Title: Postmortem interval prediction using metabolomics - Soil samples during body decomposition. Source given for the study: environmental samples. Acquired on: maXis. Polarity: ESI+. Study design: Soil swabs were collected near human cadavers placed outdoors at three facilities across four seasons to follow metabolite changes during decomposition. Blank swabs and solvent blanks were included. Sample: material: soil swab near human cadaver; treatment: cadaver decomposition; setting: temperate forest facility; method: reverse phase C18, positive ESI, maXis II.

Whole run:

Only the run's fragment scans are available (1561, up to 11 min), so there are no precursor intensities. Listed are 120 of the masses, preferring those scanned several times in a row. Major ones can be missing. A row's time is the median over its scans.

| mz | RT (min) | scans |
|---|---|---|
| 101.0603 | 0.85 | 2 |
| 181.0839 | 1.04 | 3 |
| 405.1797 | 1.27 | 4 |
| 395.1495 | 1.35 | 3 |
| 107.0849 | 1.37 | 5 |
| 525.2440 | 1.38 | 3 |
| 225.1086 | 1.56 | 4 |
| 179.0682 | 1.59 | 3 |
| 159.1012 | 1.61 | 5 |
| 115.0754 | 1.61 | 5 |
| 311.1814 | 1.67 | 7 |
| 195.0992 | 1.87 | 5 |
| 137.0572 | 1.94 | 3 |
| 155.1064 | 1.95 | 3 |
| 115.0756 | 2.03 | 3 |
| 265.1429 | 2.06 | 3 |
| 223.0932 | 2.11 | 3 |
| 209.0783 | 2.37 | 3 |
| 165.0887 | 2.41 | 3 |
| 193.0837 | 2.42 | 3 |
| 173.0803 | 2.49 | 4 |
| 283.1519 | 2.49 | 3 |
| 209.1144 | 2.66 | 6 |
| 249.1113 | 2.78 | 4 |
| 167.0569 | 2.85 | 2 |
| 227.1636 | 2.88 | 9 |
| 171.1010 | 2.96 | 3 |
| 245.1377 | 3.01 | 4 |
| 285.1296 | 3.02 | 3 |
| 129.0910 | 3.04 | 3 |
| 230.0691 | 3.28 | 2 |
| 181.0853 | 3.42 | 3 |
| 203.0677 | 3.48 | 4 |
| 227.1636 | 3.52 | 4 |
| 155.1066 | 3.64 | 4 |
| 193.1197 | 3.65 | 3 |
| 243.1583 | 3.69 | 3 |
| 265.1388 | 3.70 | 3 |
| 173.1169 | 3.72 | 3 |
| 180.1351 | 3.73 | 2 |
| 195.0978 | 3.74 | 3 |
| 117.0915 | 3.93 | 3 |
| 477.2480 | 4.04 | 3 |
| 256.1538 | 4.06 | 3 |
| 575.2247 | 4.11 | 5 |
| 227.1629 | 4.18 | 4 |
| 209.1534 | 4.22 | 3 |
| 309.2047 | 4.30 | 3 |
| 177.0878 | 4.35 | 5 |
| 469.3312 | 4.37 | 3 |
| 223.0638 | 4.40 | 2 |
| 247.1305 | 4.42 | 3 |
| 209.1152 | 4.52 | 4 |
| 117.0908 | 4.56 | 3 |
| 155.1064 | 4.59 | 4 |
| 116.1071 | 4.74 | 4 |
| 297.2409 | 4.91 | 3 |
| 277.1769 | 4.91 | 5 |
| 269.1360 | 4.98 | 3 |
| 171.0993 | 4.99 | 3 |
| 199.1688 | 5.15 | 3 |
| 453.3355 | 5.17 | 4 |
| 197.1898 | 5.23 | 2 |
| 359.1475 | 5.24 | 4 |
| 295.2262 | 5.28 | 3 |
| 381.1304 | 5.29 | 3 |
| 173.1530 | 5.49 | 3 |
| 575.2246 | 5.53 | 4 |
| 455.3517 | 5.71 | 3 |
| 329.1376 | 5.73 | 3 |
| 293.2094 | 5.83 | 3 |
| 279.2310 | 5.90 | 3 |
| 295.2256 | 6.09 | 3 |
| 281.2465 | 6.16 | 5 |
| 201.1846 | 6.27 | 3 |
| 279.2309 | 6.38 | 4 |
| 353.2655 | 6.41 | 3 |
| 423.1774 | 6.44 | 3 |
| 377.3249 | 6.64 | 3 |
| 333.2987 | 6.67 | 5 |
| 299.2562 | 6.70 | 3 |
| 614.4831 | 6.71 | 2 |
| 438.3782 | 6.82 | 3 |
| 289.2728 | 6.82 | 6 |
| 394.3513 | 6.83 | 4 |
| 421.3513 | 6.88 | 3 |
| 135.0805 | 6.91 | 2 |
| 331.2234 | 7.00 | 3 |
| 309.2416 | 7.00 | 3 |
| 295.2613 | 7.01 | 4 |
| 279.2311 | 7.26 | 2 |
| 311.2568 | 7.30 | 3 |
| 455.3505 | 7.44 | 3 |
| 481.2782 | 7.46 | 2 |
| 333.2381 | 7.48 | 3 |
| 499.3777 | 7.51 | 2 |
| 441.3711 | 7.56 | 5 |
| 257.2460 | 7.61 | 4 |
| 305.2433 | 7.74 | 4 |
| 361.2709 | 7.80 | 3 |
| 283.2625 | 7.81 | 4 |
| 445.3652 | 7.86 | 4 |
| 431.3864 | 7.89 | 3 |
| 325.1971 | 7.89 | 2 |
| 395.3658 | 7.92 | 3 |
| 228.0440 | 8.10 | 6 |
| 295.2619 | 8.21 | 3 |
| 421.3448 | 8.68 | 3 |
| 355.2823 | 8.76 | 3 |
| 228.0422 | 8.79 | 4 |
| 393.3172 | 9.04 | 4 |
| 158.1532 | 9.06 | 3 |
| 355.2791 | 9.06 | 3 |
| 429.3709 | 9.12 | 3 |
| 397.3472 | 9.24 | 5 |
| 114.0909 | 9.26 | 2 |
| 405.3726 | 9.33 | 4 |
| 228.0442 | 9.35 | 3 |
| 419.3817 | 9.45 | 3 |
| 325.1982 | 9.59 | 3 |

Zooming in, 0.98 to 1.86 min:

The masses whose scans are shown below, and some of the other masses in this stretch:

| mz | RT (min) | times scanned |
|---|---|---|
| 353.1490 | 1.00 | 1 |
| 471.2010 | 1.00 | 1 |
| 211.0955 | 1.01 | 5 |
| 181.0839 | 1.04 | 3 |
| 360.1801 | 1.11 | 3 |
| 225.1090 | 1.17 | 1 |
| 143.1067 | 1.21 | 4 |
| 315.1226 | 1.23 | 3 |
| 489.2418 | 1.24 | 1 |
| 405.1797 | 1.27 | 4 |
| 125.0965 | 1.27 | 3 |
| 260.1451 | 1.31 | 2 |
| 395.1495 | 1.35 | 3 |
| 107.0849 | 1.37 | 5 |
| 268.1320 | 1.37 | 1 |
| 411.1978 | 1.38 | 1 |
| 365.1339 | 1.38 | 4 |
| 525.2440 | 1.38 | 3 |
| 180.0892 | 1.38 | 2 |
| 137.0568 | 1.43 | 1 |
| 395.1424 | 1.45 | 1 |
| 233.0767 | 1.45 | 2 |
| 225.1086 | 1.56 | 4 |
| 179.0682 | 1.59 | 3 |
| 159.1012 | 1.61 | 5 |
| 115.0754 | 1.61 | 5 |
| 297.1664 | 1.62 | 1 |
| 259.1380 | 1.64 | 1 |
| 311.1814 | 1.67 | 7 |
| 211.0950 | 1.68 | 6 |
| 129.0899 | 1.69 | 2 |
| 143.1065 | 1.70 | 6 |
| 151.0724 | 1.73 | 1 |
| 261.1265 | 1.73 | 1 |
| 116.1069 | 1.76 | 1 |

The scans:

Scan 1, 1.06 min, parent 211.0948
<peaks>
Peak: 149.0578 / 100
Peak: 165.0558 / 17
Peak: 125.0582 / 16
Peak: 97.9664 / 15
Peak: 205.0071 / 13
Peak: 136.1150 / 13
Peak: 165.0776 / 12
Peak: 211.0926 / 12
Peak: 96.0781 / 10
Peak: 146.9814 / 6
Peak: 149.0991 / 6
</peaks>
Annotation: Likely 2-(2-Hydroxyethoxy)ethyl benzoate, O=C(OCCOCCO)c1ccccc1 (C11H14O4, [M+H]+). Class: Benzene and substituted derivatives. This scan alone may not settle the call.
Chance of each structure for C11H14O4 [M+H]+: 2-(2-Hydroxyethoxy)ethyl benzoate, O=C(OCCOCCO)c1ccccc1 76%; none of these 24%
Fragment ions: 125.0582: C7H9O2+; 149.0578: C9H9O2+ (*CCOC(=O)c1ccccc1); 165.0558: C9H9O3+

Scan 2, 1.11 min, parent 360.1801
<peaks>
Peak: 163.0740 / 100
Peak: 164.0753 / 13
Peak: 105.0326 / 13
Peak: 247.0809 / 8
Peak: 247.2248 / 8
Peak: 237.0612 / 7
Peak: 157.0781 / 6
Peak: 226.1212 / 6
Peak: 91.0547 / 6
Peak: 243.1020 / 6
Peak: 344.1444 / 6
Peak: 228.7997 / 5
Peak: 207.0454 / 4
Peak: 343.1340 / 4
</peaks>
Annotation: Tentatively Di(propylene glycol) dibenzoate, CC(COCC(C)OC(=O)c1ccccc1)OC(=O)c1ccccc1 (C20H22O5, [M+NH4]+). Class: Benzene and substituted derivatives.
Chance of each structure for C20H22O5 [M+NH4]+: Di(propylene glycol) dibenzoate, CC(COCC(C)OC(=O)c1ccccc1)OC(=O)c1ccccc1 59%; 2-(2-benzoyloxypropoxy)propyl benzoate, CC(COC(=O)c1ccccc1)OCC(C)OC(=O)c1ccccc1 14%; 2-(1-benzoyloxypropan-2-yloxy)propyl benzoate, CC(COC(=O)c1ccccc1)OC(C)COC(=O)c1ccccc1 6%; 3-(3-benzoyloxypropoxy)propyl benzoate, O=C(OCCCOCCCOC(=O)c1ccccc1)c1ccccc1 4%; none of these 17%
Fragment ions: 91.0547: C7H7+; 105.0326: C7H5O+; 163.0740: C10H11O2+; 226.1212: C15H16NO+; 243.1020: C15H15O3+

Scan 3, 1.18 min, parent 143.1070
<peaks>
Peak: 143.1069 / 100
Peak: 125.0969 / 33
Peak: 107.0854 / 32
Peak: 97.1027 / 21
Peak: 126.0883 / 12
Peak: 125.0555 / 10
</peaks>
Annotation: C8H15O2+; most likely C8H14O2 as [M+H]+. No structure assigned.
Chance of each structure for C8H14O2 [M+H]+: CCCC1CCCC(=O)O1 25%; 5,5-dimethyloxepan-2-one, CC1(C)CCOC(=O)CC1 11%; gamma-Octanolactone, CCCCC1CCC(=O)O1 9%; none of these 55%
Fragment ions: 97.1027: C7H13+; 107.0854: C8H11+; 125.0969: C8H13O+; 143.1069: precursor

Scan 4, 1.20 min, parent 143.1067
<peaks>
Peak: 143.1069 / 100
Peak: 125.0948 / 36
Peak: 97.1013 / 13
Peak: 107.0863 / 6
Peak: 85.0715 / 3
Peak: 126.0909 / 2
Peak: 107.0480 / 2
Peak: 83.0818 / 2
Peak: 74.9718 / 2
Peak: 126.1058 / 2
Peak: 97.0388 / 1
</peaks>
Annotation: C8H15O2+; most likely C8H14O2 as [M+H]+. No structure assigned. Class: Lactones.
Chance of each structure for C8H14O2 [M+H]+: CCCC1CCCC(=O)O1 21%; gamma-Octanolactone, CCCCC1CCC(=O)O1 12%; none of these 67%
Fragment ions: 97.1013: C7H13+; 107.0863: C8H11+; 125.0948: C8H13O+; 143.1069: precursor

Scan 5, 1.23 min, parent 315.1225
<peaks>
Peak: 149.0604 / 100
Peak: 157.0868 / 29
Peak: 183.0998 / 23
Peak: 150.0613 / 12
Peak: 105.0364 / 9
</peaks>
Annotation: Tentatively Diethylene glycol dibenzoate, O=C(OCCOCCOC(=O)c1ccccc1)c1ccccc1 (C18H18O5, [M+H]+).
Chance of each structure for C18H18O5 [M+H]+: Diethylene glycol dibenzoate, O=C(OCCOCCOC(=O)c1ccccc1)c1ccccc1 57%; none of these 43%
Fragment ions: 149.0604: C9H9O2+; 157.0868: C8H13O3+; 183.0998: C10H15O3+

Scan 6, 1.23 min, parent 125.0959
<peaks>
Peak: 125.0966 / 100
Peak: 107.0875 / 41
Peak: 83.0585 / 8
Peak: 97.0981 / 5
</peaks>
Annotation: C8H13O+; most likely C8H12O as [M+H]+. No structure assigned.

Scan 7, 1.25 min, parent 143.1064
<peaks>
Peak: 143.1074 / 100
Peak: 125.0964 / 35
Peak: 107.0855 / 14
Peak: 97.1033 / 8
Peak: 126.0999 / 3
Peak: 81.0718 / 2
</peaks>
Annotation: C8H15O2+; most likely C8H14O2 as [M+H]+. No structure assigned. This scan alone may not settle the call.
Chance of each structure for C8H14O2 [M+H]+: gamma-Octanolactone, CCCCC1CCC(=O)O1 9%; 3,6-Octanedione, CCC(=O)CCC(=O)CC 4%; 6-methylheptane-2,5-dione, CC(=O)CCC(=O)C(C)C 3%; 3-methylheptane-2,6-dione, CC(=O)CCC(C)C(C)=O 3%; 2,5-Octanedione, CCCC(=O)CCC(C)=O 3%; none of these 78%
Fragment ions: 107.0855: C8H11+; 125.0964: C8H13O+; 143.1074: precursor

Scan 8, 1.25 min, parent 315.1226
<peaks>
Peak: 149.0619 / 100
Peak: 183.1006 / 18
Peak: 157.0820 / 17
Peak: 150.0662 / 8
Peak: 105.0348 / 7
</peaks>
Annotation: Tentative composition C18H19O5+. This scan alone may not settle the call. Much of the strong signal is not assigned to this ion.

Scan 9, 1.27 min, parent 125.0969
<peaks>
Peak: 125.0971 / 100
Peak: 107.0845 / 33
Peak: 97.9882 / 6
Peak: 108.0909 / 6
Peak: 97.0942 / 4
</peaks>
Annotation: C8H13O+; most likely C8H12O as [M+H]+. No structure assigned. This scan alone may not settle the call.
Fragment ions: 107.0845: C8H11+; 125.0971: precursor

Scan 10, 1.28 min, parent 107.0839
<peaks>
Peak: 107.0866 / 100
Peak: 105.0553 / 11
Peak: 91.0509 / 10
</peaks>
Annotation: Tentative composition C8H11+. May be an in-source fragment.

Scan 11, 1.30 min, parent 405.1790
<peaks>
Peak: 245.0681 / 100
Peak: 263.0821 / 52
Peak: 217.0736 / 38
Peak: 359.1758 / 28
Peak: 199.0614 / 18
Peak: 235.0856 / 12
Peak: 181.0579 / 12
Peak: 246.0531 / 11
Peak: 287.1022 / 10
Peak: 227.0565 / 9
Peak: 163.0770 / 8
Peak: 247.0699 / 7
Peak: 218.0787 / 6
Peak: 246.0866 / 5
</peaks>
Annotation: Mass differences fit CH2O2 to 359.1758. Candidate ion formulas, none certain: C24H25N2O4+, score 0.70. The first would be C24H24N2O4 as [M+H]+. Assuming C24H25N2O4+: fragment formulas: 359.1758 C23H23N2O2+, 287.1022 C15H15N2O4+, 263.0821 C16H11N2O2+, 247.0699 C12H11N2O4+, 235.0856 C15H11N2O+, 163.0770 C10H11O2+. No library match.

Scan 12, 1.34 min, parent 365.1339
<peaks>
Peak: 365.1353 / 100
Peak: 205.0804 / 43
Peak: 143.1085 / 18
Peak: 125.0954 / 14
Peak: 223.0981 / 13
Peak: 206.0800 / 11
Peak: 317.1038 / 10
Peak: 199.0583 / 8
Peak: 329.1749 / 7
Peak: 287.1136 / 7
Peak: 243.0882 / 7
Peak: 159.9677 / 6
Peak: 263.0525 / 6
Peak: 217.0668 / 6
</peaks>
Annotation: Tentative composition C20H22NaO5+. This ion alone may not settle the call.

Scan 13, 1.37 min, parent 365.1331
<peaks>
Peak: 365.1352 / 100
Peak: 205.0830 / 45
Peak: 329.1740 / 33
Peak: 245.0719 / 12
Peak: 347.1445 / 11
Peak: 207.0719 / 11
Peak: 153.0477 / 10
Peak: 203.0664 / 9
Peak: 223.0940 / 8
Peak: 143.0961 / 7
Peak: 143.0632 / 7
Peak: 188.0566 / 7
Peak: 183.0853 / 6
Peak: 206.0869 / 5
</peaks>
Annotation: Tentative composition C20H22NaO5+. This ion alone may not settle the call.

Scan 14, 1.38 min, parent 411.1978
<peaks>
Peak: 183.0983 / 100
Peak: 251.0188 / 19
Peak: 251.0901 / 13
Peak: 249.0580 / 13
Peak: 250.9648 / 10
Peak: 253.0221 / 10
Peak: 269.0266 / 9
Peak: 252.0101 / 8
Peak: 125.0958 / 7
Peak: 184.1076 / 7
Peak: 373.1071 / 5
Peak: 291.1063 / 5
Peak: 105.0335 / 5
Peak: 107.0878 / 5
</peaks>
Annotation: Tentative composition C19H32NaO8+.
Fragment ions: 105.0335: C7H5O+; 125.0958: C8H13O+; 183.0983: C8H16NaO3+; 251.0901: C11H16NaO5+; 269.0266: C9H10NaO8+

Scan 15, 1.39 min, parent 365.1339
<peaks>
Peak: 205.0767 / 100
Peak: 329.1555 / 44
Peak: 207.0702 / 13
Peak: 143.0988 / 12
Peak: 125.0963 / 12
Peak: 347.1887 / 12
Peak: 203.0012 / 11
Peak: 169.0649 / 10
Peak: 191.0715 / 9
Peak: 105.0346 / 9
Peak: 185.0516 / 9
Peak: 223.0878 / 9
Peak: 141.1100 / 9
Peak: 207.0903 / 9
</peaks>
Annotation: Tentative composition C20H22NaO5+. This ion alone may not settle the call. Much of the strong signal is not assigned to this ion.

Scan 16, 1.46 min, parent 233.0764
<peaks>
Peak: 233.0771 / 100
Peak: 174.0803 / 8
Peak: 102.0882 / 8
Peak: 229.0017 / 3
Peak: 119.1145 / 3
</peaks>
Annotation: Tentative composition C11H14NaO4+. This ion alone may not settle the call.

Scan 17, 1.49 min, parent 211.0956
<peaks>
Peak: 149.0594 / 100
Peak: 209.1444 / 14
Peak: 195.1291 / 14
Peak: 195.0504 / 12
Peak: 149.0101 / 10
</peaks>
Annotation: Tentative composition C11H15O4+.
Chance of each structure for C11H14O4 [M+H]+: 2-(2-Hydroxyethoxy)ethyl benzoate, O=C(OCCOCCO)c1ccccc1 18%; none of these 82%
Fragment ions: 149.0594: C9H9O2+

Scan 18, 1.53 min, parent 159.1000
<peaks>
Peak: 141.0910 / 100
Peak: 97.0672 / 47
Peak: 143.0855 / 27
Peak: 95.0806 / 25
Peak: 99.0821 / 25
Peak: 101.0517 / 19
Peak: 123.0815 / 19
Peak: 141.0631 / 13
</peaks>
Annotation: C8H15O3+; most likely C8H14O3 as [M+H]+. No structure assigned. This scan alone may not settle the call.
Fragment ions: 99.0821: C6H11O+; 123.0815: C8H11O+; 141.0910: C8H13O2+

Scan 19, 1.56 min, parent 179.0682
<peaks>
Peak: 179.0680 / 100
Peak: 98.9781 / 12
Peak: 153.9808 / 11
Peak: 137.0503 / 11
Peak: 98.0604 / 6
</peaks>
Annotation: Tentative composition C10H11O3+. This scan alone may not settle the call.

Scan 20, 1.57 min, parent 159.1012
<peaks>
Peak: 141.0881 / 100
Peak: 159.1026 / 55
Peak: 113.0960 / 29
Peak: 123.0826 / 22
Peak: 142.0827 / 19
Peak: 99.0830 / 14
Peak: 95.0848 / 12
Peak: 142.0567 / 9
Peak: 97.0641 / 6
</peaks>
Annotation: Ion formula C8H15O3+; adduct and structure open. This scan alone may not settle the call.

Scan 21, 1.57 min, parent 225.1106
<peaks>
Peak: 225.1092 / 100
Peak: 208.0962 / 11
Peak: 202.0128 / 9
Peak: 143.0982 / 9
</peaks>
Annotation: Tentative composition C10H18NaO4+. This scan alone may not settle the call.

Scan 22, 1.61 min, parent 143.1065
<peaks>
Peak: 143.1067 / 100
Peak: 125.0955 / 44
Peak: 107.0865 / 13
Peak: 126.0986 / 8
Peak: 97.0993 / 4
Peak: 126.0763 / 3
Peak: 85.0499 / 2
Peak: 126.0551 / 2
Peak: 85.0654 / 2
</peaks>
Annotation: C8H15O2+; most likely C8H14O2 as [M+H]+. No structure assigned. Class: Lactones.
Chance of each structure for C8H14O2 [M+H]+: CCCC1CCCC(=O)O1 20%; gamma-Octanolactone, CCCCC1CCC(=O)O1 12%; none of these 68%
Fragment ions: 85.0654: C5H9O+; 97.0993: C7H13+; 107.0865: C8H11+; 125.0955: C8H13O+; 143.1067: precursor

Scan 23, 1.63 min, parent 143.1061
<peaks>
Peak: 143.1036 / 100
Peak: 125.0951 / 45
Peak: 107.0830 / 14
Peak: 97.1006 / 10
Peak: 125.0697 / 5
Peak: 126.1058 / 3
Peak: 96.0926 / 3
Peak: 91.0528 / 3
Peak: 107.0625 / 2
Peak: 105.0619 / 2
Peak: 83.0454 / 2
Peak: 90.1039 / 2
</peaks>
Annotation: Mass differences fit H2O to 125.0951, CH2O2 to 97.1006. Small ions: 97.1006 C7H13+. No formula scored well. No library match.

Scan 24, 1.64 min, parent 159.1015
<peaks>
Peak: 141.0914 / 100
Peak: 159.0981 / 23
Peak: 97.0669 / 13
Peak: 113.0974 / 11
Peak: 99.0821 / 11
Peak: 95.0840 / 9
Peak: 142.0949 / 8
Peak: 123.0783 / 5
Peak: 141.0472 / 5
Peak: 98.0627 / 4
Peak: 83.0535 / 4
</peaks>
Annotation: C8H15O3+; most likely C8H14O3 as [M+H]+. No structure assigned.
Chance of each structure for C8H14O3 [M+H]+: 7-keto-n-caprylic acid, CC(=O)CCCCCC(=O)O 10%; none of these 90%
Fragment ions: 95.0840: C7H11+; 99.0821: C6H11O+; 113.0974: C7H13O+; 141.0914: C8H13O2+

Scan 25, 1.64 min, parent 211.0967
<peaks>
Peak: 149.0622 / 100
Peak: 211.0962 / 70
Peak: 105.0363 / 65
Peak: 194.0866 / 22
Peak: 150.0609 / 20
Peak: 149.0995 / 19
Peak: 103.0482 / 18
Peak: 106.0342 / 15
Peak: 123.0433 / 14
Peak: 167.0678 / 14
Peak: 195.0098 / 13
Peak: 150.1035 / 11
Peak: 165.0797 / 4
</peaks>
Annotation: Ion formula C11H15O4+; adduct and structure open. This scan alone may not settle the call. Much of the strong signal is not assigned to this ion.

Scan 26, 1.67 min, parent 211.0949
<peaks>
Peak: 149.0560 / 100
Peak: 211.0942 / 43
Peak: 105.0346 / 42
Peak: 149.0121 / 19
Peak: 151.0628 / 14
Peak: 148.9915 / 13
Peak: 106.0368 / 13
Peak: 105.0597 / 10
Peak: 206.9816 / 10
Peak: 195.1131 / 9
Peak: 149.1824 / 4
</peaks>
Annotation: Ion formula C11H15O4+; adduct and structure open. This scan alone may not settle the call. Much of the strong signal is not assigned to this ion.

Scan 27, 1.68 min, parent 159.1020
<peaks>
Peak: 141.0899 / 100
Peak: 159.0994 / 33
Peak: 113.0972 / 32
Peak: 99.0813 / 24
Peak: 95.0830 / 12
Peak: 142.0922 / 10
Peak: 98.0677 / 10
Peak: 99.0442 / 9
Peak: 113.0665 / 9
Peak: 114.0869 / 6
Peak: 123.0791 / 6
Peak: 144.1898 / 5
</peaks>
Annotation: C8H15O3+; most likely C8H14O3 as [M+H]+. No structure assigned.
Fragment ions: 99.0442: C5H7O2+; 99.0813: C6H11O+; 113.0972: C7H13O+; 123.0791: C8H11O+; 141.0899: C8H13O2+

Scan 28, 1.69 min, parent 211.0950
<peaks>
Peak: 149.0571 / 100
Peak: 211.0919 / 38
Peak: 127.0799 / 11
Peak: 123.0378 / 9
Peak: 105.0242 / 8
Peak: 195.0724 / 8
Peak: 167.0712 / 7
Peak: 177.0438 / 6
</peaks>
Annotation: Ion formula C11H15O4+; adduct and structure open. This scan alone may not settle the call. Much of the strong signal is not assigned to this ion.

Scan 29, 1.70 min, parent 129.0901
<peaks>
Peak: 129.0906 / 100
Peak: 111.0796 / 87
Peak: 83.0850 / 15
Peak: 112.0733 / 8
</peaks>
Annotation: C7H13O2+; most likely C7H12O2 as [M+H]+. No structure assigned. This scan alone may not settle the call.
Chance of each structure for C7H12O2 [M+H]+: Cyclohexanecarboxylic acid, O=C(O)C1CCCCC1 15%; Heptan-2,5-dione, CCC(=O)CCC(C)=O 3%; none of these 82%
Fragment ions: 83.0850: C6H11+; 111.0796: C7H11O+; 129.0906: precursor

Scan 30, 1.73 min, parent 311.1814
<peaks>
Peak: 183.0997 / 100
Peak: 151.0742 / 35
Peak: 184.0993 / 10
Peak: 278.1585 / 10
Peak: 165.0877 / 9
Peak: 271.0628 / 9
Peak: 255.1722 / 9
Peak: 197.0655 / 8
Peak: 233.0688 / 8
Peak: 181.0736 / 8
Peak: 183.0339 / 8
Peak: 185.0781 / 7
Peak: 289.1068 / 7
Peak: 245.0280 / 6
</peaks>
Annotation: No formula scored well. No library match.

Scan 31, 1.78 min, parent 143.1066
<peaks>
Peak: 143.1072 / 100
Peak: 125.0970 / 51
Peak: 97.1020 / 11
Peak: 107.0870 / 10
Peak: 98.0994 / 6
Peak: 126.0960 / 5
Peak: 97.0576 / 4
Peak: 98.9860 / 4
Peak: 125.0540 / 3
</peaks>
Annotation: C8H15O2+; most likely C8H14O2 as [M+H]+. No structure assigned. Class: Lactones.
Chance of each structure for C8H14O2 [M+H]+: CCCC1CCCC(=O)O1 21%; gamma-Octanolactone, CCCCC1CCC(=O)O1 12%; none of these 67%
Fragment ions: 97.1020: C7H13+; 107.0870: C8H11+; 125.0970: C8H13O+; 143.1072: precursor

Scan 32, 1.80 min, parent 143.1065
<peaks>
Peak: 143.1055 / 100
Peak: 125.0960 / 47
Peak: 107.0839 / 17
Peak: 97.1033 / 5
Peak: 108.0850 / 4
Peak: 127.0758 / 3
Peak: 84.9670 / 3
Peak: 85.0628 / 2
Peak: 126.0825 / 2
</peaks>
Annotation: C8H15O2+; most likely C8H14O2 as [M+H]+. No structure assigned.
Chance of each structure for C8H14O2 [M+H]+: gamma-Octanolactone, CCCCC1CCC(=O)O1 6%; 3,6-Octanedione, CCC(=O)CCC(=O)CC 4%; 6-methylheptane-2,5-dione, CC(=O)CCC(=O)C(C)C 4%; 3-methylheptane-2,6-dione, CC(=O)CCC(C)C(C)=O 3%; 2,5-Octanedione, CCCC(=O)CCC(C)=O 3%; none of these 80%
Fragment ions: 107.0839: C8H11+; 125.0960: C8H13O+; 127.0758: C7H11O2+; 143.1055: precursor

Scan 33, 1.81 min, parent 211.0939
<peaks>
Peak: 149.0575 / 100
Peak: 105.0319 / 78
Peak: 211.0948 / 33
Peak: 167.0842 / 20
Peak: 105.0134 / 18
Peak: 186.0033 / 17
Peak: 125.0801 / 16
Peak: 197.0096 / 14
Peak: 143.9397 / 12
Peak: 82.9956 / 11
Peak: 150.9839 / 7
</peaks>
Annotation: Ion formula C11H15O4+; adduct and structure open. This scan alone may not settle the call. Much of the strong signal is not assigned to this ion.

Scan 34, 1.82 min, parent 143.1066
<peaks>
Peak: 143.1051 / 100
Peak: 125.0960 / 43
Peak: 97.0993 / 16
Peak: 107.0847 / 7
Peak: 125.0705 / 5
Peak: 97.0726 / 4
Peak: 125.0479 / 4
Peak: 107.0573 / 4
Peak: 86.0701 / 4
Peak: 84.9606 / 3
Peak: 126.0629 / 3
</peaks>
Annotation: Tentative composition C8H15O2+.
Chance of each structure for C8H14O2 [M+H]+: gamma-Octanolactone, CCCCC1CCC(=O)O1 11%; CCCC1CCCC(=O)O1 6%; none of these 83%
Fragment ions: 97.0993: C7H13+; 107.0847: C8H11+; 125.0960: C8H13O+; 143.1051: precursor

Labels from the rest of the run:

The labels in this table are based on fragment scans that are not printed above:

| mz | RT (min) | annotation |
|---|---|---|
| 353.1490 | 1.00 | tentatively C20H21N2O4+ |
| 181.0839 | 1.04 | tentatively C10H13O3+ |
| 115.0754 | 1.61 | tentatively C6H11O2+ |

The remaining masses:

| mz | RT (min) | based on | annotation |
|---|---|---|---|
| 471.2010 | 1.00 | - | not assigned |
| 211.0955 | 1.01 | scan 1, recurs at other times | likely 2-(2-Hydroxyethoxy)ethyl benzoate, C11H14O4 [M+H]+, usually a lab contaminant (perhaps background, or a peak's tail) |
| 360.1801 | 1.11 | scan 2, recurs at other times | tentatively Di(propylene glycol) dibenzoate, C20H22O5 [M+NH4]+, usually a lab contaminant (perhaps background, or a peak's tail) |
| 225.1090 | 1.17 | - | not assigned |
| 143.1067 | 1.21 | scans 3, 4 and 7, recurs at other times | probably C8H14O2 [M+H]+ (perhaps background, or a peak's tail) |
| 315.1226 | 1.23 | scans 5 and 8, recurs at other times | tentatively Diethylene glycol dibenzoate, C18H18O5 [M+H]+, usually a lab contaminant (perhaps background, or a peak's tail) |
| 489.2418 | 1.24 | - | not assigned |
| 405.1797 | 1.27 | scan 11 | not assigned |
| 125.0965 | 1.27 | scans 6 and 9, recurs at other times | probably C8H12O [M+H]+ (perhaps background, or a peak's tail) |
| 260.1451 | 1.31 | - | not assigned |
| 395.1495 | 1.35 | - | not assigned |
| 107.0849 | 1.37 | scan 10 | tentatively C8H11+ |
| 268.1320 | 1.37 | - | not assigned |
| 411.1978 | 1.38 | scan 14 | tentatively C19H32NaO8+ |
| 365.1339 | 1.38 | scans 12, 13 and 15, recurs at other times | tentatively C20H22NaO5+ (perhaps background, or a peak's tail) |
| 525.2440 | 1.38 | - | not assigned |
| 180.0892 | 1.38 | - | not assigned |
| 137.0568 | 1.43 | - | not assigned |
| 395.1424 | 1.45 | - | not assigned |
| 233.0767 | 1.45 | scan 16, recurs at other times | tentatively C11H14NaO4+ (perhaps background, or a peak's tail) |
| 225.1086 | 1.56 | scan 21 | tentatively C10H18NaO4+ |
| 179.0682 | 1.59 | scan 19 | tentatively C10H11O3+ |
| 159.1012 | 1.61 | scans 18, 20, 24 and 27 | probably C8H14O3 [M+H]+ |
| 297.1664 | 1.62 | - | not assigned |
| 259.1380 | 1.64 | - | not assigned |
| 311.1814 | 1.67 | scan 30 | not assigned |
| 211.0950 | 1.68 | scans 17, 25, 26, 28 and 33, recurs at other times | tentatively C11H15O4+ (perhaps background, or a peak's tail) |
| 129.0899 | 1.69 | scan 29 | probably C7H12O2 [M+H]+ |
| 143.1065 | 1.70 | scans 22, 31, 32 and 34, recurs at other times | probably C8H14O2 [M+H]+ (perhaps background, or a peak's tail) |
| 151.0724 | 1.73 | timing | probably [M+Na]+ of the molecule that gives 129.0899 (C7H12O2) |
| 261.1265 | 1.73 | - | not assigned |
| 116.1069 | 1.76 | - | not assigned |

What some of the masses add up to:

- At 1.69 min, 2 masses probably come from one molecule, C7H12O2: 129.0899 [M+H]+ and 151.0724 [M+Na]+.